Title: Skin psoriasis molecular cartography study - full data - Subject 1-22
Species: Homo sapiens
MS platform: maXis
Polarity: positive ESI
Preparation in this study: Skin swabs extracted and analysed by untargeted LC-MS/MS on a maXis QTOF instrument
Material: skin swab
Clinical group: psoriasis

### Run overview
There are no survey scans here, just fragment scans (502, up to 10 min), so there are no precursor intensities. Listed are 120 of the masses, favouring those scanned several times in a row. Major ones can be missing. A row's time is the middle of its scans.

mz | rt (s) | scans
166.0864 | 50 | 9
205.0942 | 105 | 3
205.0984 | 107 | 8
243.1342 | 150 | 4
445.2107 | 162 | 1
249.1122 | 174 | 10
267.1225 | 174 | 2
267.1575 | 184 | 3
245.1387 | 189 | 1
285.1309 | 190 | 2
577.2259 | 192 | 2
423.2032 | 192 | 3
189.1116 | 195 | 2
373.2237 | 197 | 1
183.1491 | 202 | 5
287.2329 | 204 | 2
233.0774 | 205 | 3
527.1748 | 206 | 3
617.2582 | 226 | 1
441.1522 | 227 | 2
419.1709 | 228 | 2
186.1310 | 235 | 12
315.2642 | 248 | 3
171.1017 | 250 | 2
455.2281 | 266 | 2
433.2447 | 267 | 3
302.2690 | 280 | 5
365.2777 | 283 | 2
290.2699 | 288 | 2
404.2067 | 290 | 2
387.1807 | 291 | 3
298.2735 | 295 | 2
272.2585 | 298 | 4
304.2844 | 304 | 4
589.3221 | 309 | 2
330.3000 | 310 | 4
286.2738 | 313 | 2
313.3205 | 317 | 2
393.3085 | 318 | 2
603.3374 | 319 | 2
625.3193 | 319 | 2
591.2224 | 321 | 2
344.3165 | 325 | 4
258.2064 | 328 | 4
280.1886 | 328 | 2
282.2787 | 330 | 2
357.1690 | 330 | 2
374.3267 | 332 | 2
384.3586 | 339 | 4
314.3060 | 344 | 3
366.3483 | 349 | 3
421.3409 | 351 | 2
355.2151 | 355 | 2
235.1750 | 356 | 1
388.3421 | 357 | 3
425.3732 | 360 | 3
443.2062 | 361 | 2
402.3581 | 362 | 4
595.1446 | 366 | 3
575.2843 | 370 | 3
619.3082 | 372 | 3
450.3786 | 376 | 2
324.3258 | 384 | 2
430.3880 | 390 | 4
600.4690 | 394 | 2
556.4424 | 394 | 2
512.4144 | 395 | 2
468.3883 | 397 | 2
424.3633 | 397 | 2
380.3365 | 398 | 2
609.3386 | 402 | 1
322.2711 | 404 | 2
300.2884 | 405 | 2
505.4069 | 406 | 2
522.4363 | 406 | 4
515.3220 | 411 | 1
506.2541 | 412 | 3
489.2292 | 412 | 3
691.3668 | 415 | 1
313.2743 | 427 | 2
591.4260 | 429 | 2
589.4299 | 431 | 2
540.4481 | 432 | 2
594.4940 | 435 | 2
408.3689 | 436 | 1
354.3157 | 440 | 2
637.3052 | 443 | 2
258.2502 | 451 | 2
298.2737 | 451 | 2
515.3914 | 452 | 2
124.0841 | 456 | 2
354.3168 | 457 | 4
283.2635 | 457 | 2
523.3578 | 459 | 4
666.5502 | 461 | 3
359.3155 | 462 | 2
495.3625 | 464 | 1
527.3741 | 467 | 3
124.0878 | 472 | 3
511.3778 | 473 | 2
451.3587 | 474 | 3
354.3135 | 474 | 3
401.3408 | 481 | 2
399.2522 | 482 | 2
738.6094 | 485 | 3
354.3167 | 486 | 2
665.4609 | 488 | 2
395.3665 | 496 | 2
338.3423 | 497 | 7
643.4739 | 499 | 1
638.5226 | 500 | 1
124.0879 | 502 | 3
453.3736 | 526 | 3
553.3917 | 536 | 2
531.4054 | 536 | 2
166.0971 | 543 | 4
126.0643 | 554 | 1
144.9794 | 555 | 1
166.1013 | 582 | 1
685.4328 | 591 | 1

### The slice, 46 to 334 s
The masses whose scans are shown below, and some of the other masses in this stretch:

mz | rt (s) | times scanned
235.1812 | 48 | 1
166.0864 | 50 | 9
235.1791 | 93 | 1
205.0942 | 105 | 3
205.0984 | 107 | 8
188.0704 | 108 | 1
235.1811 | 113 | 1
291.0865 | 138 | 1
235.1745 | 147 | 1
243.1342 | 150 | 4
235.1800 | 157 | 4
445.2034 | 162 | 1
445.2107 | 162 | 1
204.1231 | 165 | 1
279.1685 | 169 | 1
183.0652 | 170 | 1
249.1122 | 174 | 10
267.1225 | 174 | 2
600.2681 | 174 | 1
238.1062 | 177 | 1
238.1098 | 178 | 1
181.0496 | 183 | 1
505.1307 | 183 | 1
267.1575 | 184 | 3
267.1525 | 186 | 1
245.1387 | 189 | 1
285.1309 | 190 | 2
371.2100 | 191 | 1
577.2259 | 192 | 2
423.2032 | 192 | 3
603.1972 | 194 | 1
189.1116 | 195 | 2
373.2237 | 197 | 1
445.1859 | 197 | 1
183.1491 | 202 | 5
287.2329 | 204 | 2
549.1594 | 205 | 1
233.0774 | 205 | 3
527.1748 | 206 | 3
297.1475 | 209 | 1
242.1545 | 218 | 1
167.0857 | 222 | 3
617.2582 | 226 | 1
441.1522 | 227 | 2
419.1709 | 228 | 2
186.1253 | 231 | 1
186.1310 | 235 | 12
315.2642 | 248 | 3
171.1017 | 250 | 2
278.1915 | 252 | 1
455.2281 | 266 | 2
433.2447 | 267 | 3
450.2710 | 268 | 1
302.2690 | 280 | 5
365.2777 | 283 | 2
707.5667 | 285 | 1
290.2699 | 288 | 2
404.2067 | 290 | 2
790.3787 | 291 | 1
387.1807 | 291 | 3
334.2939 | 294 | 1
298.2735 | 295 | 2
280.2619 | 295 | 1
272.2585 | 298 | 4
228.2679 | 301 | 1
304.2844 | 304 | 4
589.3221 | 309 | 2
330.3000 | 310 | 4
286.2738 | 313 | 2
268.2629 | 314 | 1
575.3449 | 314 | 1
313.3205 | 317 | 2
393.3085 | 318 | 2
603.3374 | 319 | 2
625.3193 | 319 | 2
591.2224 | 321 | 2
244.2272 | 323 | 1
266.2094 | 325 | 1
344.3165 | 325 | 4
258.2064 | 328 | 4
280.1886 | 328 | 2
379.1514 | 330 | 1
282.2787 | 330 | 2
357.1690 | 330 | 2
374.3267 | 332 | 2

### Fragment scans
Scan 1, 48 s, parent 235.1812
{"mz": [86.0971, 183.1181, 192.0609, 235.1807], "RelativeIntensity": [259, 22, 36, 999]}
Likely formula C14H22N2O ([M+H]+, ion C14H23N2O+).
Peak assignments:
  m/z 86.0971 C5H12N+
  m/z 235.1807 C14H23N2O+ (precursor)

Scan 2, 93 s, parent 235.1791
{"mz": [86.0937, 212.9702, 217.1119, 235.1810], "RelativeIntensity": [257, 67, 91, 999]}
Likely formula C14H22N2O ([M+H]+, ion C14H23N2O+).

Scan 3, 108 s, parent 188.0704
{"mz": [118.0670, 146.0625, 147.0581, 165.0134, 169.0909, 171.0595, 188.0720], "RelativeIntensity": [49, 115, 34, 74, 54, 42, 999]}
The ion is C11H10NO2+.

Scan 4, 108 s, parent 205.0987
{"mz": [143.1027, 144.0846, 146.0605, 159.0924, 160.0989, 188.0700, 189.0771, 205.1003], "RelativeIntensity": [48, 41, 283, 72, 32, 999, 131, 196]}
Likely Tryptophan, NC(Cc1c[nH]c2ccccc12)C(=O)O (C11H12N2O2, [M+H]+). Likely class: Indoles and derivatives.
Ranked candidates for C11H12N2O2 [M+H]+:
  Tryptophan, NC(Cc1c[nH]c2ccccc12)C(=O)O, p=83%
  not listed, p=17%
Peak assignments:
  m/z 146.0605 C9H8NO+
  m/z 159.0924 C10H11N2+ tryptophan immonium
  m/z 188.0700 C11H10NO2+
  m/z 189.0771 C11H11NO2+•

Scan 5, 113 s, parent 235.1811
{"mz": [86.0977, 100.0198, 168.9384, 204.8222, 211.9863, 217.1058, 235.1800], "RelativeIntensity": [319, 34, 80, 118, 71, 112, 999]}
Tentative composition C14H23N2O+. A better scan would help confirm this.

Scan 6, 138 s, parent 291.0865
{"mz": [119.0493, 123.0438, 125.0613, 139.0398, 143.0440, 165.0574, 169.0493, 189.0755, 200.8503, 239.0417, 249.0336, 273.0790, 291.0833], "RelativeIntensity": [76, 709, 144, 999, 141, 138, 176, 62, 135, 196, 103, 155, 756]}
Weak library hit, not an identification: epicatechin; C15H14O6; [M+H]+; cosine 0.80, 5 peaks. No formula scored well. Fragments with one fitting formula: 143.0440 C5H7N2O3+.

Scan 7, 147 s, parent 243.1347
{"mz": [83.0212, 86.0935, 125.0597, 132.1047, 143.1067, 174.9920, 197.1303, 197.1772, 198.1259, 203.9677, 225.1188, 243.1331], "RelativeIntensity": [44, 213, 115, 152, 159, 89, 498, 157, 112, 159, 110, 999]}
Likely formula C11H18N2O4 ([M+H]+, ion C11H19N2O4+).

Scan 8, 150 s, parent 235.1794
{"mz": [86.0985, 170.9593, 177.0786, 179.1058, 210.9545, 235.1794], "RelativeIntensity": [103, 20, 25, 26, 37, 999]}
Tentative composition C14H23N2O+.

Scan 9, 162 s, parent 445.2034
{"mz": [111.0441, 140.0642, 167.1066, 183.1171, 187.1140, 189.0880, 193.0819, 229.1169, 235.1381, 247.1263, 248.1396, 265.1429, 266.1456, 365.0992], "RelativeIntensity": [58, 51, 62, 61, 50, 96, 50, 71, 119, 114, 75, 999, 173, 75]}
[M+H]+ of C21H32O10; a weak lead is dihydrophaseic acid 4-O-glucoside, CC(C=CC1(O)C2(C)COC1(C)CC(OC1OC(CO)C(O)C(O)C1O)C2)=CC(=O)O or something close to it. A better scan would help confirm this.
Ranked candidates for C21H32O10 [M+H]+:
  dihydrophaseic acid 4-O-glucoside, CC(C=CC1(O)C2(C)COC1(C)CC(OC1OC(CO)C(O)C(O)C1O)C2)=CC(=O)O, p=40%
  not listed, p=60%
Peak assignments:
  m/z 111.0441 C6H7O2+
  m/z 167.1066 C10H15O2+
  m/z 183.1171 C14H15+
  m/z 265.1429 C15H21O4+

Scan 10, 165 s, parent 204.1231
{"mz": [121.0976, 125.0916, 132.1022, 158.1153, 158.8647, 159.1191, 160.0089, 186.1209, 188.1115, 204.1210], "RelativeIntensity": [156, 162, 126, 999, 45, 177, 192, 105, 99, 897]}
The ion is C9H18NO4+. A better scan would help confirm this.

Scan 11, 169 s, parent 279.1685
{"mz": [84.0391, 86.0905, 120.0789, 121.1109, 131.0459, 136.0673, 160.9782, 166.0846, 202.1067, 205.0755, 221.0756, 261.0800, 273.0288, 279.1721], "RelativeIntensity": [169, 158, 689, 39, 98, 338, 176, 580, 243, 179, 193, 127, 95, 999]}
The ion is C15H23N2O3+. A better scan would help confirm this.

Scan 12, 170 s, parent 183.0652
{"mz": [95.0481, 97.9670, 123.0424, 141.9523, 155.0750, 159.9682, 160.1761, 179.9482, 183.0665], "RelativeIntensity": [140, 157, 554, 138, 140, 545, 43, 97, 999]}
The ion is C9H11O4+. A better scan would help confirm this. Much of the strong signal is not assigned to this ion.

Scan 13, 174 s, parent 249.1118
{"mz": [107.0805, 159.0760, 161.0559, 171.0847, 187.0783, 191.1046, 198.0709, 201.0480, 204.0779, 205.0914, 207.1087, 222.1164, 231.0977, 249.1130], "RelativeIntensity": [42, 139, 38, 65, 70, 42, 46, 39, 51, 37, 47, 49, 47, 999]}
Tentative composition C14H17O4+.

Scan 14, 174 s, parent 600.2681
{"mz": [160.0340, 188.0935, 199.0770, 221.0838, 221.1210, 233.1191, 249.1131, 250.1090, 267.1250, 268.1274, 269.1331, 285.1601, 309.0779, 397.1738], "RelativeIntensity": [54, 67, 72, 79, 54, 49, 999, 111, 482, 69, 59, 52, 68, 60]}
Tentative composition C28H42NO13+. Likely class: Lignan glycosides.
Peak assignments:
  m/z 249.1131 C14H17O4+
  m/z 250.1090 C13H16NO4+
  m/z 267.1250 C17H17NO2+•
  m/z 269.1331 C21H17+

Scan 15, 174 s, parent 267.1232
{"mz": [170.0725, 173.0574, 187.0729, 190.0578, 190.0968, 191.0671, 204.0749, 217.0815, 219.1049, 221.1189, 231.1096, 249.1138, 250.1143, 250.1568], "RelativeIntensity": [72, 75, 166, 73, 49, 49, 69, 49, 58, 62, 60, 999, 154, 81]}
Tentative composition C14H19O5+. A better scan would help confirm this.
Peak assignments:
  m/z 249.1138 C14H17O4+

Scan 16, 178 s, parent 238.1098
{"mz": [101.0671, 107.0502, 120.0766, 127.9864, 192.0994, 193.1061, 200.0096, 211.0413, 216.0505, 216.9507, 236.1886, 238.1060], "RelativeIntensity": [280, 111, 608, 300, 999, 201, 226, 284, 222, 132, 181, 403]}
Tentative composition C9H20NO4S+. A better scan would help confirm this. Much of the strong signal is not assigned to this ion.

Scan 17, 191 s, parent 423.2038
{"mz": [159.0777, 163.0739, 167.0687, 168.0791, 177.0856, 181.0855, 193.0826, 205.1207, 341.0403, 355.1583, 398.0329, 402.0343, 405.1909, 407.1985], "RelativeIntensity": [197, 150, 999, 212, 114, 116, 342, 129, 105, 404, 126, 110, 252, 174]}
Tentative composition C22H31O8+. A better scan would help confirm this.

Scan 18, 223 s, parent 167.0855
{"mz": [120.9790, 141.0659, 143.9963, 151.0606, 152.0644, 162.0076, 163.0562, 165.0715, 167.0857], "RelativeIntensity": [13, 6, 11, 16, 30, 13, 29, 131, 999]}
Tentative composition C13H11+.

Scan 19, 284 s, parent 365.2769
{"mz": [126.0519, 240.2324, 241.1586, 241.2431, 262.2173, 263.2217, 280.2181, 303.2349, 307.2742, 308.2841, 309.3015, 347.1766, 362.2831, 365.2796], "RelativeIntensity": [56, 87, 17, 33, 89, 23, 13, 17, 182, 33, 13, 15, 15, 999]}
[M+Na]+ of C19H38N2O3; probably Lauramidopropyl betaine, CCCCCCCCCCCC(=O)NCCC[N+](C)(C)CC(=O)[O-] or a near isomer.
Peak assignments:
  m/z 126.0519 C4H9NNaO2+
  m/z 240.2324 C15H30NO+
  m/z 262.2173 C17H28NO+
  m/z 307.2742 C19H35N2O+
  m/z 365.2796 C19H38N2NaO3+ (precursor)

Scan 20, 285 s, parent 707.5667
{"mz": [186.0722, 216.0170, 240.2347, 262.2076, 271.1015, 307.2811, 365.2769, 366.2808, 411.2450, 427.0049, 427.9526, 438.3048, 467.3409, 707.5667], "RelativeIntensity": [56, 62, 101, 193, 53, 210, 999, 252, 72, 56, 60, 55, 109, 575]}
Appears at about the same time as scan 19, and the two masses fit one molecule, C19H38N2O3, as [M+Na]+ there and [2M+Na]+ here. That would make the ion C38H76N4NaO6+.
Peak assignments:
  m/z 307.2811 C16H36N4Na+
  m/z 411.2450 C19H36N2NaO6+
  m/z 707.5667 C38H76N4NaO6+ (precursor)

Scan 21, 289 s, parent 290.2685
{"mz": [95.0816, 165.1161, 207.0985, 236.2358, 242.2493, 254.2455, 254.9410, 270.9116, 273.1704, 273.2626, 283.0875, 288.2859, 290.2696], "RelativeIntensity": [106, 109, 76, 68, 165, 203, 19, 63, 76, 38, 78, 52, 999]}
Tentative composition C16H36NO3+.

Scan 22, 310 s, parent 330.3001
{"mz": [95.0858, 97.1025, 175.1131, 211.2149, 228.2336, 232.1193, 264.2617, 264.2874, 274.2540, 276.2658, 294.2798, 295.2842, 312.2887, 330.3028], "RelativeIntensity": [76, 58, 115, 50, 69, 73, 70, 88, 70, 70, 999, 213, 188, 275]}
The ion is C19H40NO3+. A better scan would help confirm this.
Peak assignments:
  m/z 95.0858 C7H11+
  m/z 228.2336 C14H30NO+
  m/z 294.2798 C19H36NO+
  m/z 312.2887 C19H38NO2+
  m/z 330.3028 C19H40NO3+ (precursor)

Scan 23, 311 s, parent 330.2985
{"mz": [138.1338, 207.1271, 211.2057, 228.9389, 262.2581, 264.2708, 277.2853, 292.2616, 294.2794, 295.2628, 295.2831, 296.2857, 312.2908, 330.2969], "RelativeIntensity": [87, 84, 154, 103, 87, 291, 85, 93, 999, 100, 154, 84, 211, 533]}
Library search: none. Ranked ion formulas (unconfirmed): C19H40NO3+ 0.82. The first would be C19H39NO3 as [M+H]+. Assuming C19H40NO3+: assigned ions: 312.2908 C19H38NO2+, 295.2628 C19H35O2+, 294.2794 C19H36NO+, 211.2057 C14H27O+. Precursor loses H2O + NH3 to 295.2628.

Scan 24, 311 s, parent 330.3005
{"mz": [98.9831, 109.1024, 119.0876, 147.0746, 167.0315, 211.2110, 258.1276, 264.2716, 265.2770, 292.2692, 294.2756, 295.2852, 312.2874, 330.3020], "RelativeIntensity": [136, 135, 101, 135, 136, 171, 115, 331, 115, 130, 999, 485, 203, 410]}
The ion is C19H40NO3+. A better scan would help confirm this.

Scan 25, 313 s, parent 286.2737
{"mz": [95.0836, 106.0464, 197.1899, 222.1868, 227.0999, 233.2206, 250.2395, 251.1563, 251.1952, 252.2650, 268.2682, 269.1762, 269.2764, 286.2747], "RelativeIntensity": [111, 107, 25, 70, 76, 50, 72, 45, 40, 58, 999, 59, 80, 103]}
The ion is C17H36NO2+. Much of the strong signal is not assigned to this ion.

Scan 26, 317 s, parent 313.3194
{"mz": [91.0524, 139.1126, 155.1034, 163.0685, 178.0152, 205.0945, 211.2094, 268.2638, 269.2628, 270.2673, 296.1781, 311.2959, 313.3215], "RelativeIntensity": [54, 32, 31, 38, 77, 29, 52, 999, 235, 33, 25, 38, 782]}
Likely formula C19H40N2O ([M+H]+, ion C19H41N2O+). A better scan would help confirm this.
Ranked candidates for C19H40N2O [M+H]+:
  N-[3-(dimethylamino)propyl]tetradecanamide, CCCCCCCCCCCCCC(=O)NCCCN(C)C, p=34%
  N-[2-(dimethylamino)ethyl]pentadecanamide, CCCCCCCCCCCCCCC(=O)NCCN(C)C, p=8%
  N-[3-(dimethylamino)propyl]-2-hexyloctanamide, CCCCCCC(CCCCCC)C(=O)NCCCN(C)C, p=3%
  N-[2-(dimethylamino)ethyl]-N-methyltetradecanamide, CCCCCCCCCCCCCC(=O)N(C)CCN(C)C, p=3%
  not listed, p=52%
Peak assignments:
  m/z 268.2638 C17H34NO+
  m/z 313.3215 C19H41N2O+ (precursor)

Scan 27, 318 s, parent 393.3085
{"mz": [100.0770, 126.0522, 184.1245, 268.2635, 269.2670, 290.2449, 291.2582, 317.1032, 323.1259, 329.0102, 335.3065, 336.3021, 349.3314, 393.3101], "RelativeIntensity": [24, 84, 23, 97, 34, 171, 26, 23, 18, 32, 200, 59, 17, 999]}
[M+Na]+ of C21H42N2O3; probably Myristamidopropyl betaine, CCCCCCCCCCCCCC(=O)NCCC[N+](C)(C)CC(=O)[O-] or a near isomer.
Peak assignments:
  m/z 126.0522 C4H9NNaO2+
  m/z 184.1245 C14H16+•
  m/z 268.2635 C17H34NO+
  m/z 290.2449 C17H33NNaO+
  m/z 335.3065 C21H39N2O+
  m/z 393.3101 C21H42N2NaO3+ (precursor)

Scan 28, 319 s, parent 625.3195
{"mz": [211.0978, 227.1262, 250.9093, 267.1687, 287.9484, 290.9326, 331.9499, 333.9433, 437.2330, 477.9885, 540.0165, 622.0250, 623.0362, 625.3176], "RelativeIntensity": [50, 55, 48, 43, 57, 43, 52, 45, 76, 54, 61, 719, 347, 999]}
Tentative composition C30H50NaO12+. A better scan would help confirm this. Much of the strong signal is not assigned to this ion.

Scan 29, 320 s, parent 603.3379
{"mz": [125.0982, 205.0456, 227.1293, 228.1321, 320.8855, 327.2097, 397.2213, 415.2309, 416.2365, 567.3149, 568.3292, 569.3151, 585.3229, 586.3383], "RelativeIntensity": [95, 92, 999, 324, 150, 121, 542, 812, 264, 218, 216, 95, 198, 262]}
Tentative composition C30H51O12+.
Peak assignments:
  m/z 227.1293 C12H19O4+
  m/z 327.2097 C25H27+
  m/z 397.2213 C21H33O7+
  m/z 415.2309 C21H35O8+
  m/z 567.3149 C30H47O10+
  m/z 585.3229 C30H49O11+
  m/z 586.3383 C30H50O11+•

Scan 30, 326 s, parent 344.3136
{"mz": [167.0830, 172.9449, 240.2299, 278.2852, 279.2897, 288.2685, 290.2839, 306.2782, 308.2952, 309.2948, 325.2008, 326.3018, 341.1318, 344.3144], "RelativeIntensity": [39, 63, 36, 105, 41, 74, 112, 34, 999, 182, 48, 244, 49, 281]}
The ion is C20H42NO3+. A better scan would help confirm this.
Peak assignments:
  m/z 278.2852 C19H36N+
  m/z 290.2839 C20H36N+
  m/z 308.2952 C20H38NO+
  m/z 344.3144 C20H42NO3+ (precursor)

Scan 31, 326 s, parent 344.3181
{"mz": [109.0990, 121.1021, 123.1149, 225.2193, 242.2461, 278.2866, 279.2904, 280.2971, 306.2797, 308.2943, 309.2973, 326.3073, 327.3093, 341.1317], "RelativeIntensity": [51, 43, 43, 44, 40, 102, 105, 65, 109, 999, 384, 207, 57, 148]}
The ion is C20H42NO3+. A better scan would help confirm this.
Peak assignments:
  m/z 121.1021 C9H13+
  m/z 242.2461 C15H32NO+
  m/z 308.2943 C20H38NO+
  m/z 326.3073 C20H40NO2+

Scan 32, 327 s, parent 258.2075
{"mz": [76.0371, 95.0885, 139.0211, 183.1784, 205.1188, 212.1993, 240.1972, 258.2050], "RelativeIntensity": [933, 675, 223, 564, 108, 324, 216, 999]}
The ion is C14H28NO3+. A better scan would help confirm this. Much of the strong signal is not assigned to this ion.

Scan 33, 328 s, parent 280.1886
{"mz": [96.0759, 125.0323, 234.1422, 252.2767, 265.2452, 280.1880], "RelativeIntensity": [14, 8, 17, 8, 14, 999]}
Tentative composition C14H27NNaO3+. A better scan would help confirm this.

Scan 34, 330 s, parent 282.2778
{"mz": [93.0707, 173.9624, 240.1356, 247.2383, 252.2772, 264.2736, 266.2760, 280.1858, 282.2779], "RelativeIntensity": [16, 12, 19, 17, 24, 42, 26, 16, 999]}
Tentative composition C18H36NO+.

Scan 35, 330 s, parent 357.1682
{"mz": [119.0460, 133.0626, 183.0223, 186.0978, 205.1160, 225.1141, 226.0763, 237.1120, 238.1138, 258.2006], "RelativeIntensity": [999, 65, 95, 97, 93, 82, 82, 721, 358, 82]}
Tentative composition C21H25O5+. A better scan would help confirm this. Much of the strong signal is not assigned to this ion.

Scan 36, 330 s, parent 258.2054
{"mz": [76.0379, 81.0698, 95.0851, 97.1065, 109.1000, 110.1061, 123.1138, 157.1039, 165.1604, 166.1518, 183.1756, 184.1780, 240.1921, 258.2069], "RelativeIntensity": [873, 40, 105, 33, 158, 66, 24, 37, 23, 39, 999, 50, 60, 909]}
The ion is C14H28NO3+. A better scan would help confirm this.

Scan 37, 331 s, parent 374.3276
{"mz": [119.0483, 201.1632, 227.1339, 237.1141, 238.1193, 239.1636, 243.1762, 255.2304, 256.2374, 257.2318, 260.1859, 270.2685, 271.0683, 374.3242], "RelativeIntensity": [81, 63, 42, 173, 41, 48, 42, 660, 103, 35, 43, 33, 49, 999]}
[M]+ of C21H44NO4; a weak lead is bis(2-hydroxyethyl)-methyl-(2-tetradecanoyloxyethyl)azanium, CCCCCCCCCCCCCC(=O)OCC[N+](C)(CCO)CCO or something close to it.
Peak assignments:
  m/z 119.0483 C8H7O+
  m/z 201.1632 C15H21+
  m/z 255.2304 C16H31O2+
  m/z 260.1859 C13H26NO4+
  m/z 374.3242 C21H44NO4+ (precursor)

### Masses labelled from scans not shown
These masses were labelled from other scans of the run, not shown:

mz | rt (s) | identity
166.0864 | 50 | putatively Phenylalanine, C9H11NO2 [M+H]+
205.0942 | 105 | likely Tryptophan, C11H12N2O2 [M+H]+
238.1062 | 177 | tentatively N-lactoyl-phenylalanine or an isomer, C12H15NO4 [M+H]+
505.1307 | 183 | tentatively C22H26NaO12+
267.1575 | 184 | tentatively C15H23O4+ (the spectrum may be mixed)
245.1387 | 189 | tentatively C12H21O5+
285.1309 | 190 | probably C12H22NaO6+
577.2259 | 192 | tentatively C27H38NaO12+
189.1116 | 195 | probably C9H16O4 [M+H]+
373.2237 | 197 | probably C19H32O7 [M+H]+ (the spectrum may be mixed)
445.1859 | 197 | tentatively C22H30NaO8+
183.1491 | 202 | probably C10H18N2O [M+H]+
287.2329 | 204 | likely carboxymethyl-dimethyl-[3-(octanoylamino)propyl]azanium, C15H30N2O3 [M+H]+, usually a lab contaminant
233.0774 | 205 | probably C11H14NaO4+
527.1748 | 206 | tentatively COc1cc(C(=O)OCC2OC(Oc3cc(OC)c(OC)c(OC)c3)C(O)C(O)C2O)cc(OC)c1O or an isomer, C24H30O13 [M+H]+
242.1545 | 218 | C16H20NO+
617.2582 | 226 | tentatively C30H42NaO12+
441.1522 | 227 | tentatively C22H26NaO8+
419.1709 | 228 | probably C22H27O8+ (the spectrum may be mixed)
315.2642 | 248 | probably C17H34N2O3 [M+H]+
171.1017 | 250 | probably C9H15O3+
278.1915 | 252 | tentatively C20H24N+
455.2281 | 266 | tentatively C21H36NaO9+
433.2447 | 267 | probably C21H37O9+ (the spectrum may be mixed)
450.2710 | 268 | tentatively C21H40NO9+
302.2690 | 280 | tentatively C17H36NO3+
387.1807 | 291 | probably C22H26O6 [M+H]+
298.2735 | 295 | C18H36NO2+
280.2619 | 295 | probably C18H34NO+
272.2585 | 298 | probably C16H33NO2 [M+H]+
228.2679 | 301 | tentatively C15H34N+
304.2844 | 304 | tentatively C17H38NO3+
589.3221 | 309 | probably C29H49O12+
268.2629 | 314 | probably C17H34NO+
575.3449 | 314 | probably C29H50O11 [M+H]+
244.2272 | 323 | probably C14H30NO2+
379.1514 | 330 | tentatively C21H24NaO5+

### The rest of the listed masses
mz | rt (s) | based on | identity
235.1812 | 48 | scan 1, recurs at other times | probably C14H22N2O [M+H]+ (perhaps background, or a peak's tail)
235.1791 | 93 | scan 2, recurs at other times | probably C14H22N2O [M+H]+ (perhaps background, or a peak's tail)
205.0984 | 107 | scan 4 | likely Tryptophan, C11H12N2O2 [M+H]+
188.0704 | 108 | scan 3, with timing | probably [M+H-NH3]+ of the molecule that gives 205.0984 (likely Tryptophan)
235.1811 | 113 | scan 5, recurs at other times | tentatively C14H23N2O+ (perhaps background, or a peak's tail)
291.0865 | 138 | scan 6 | unknown
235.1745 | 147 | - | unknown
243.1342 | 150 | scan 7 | probably C11H18N2O4 [M+H]+
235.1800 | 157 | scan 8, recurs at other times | tentatively C14H23N2O+ (perhaps background, or a peak's tail)
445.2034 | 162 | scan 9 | tentatively dihydrophaseic acid 4-O-glucoside or an isomer, C21H32O10 [M+H]+
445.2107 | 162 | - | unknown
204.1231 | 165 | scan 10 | probably C9H18NO4+
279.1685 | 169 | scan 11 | probably C15H23N2O3+
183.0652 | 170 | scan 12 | probably C9H11O4+ (the spectrum may be mixed)
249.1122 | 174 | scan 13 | tentatively C14H17O4+
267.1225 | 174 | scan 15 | tentatively C14H19O5+
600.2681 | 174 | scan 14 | tentatively C28H42NO13+
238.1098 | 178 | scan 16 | tentatively C9H20NO4S+ (the spectrum may be mixed)
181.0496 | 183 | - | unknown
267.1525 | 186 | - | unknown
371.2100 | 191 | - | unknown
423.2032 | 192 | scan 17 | tentatively C22H31O8+
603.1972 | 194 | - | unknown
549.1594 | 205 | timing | probably [M+Na]+ of the molecule that gives 527.1748 (C24H30O13)
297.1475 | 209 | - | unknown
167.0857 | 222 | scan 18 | tentatively C13H11+
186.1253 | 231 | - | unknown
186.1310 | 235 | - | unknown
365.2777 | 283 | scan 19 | likely Lauramidopropyl betaine or an isomer, C19H38N2O3 [M+Na]+, usually a lab contaminant
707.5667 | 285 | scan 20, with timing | probably [2M+Na]+ of the molecule that gives 365.2777 (likely Lauramidopropyl betaine or an isomer), usually a lab contaminant
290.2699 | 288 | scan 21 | tentatively C16H36NO3+
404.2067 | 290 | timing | probably [M+NH4]+ of the molecule that gives 387.1807 (C22H26O6)
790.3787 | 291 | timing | probably [2M+NH4]+ of the molecule that gives 387.1807 (C22H26O6)
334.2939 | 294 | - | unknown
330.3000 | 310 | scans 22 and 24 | probably C19H40NO3+
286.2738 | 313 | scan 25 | probably C17H36NO2+ (the spectrum may be mixed)
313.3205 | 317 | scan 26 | probably C19H40N2O [M+H]+
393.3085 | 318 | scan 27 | likely Myristamidopropyl betaine or an isomer, C21H42N2O3 [M+Na]+, usually a lab contaminant
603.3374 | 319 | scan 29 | tentatively C30H51O12+
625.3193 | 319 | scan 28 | tentatively C30H50NaO12+ (the spectrum may be mixed)
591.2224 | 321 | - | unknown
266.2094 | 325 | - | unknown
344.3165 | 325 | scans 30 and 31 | probably C20H42NO3+
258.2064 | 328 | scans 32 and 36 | probably C14H28NO3+ (the spectrum may be mixed)
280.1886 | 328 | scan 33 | tentatively C14H27NNaO3+
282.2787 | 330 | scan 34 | tentatively C18H36NO+
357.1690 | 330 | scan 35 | tentatively C21H25O5+ (the spectrum may be mixed)
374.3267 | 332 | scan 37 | tentatively bis(2-hydroxyethyl)-methyl-(2-tetradecanoyloxyethyl)azanium or an isomer, C21H44NO4 [M]+, usually a lab contaminant

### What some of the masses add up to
- At 107 s, 2 masses probably come from one molecule, likely Tryptophan (C11H12N2O2): 205.0984 [M+H]+ and 188.0704 [M+H-NH3]+.
- At 206 s, 2 masses probably come from one molecule, tentatively COc1cc(C(=O)OCC2OC(Oc3cc(OC)c(OC)c(OC)c3)C(O)C(O)C2O)cc(OC)c1O or an isomer (C24H30O13): 527.1748 [M+H]+ and 549.1594 [M+Na]+.
- At 283 s, 2 masses probably come from one molecule, likely Lauramidopropyl betaine or an isomer (C19H38N2O3), usually a lab contaminant: 365.2777 [M+Na]+ and 707.5667 [2M+Na]+.
- At 291 s, 3 masses probably come from one molecule, C22H26O6: 387.1807 [M+H]+, 404.2067 [M+NH4]+ and 790.3787 [2M+NH4]+.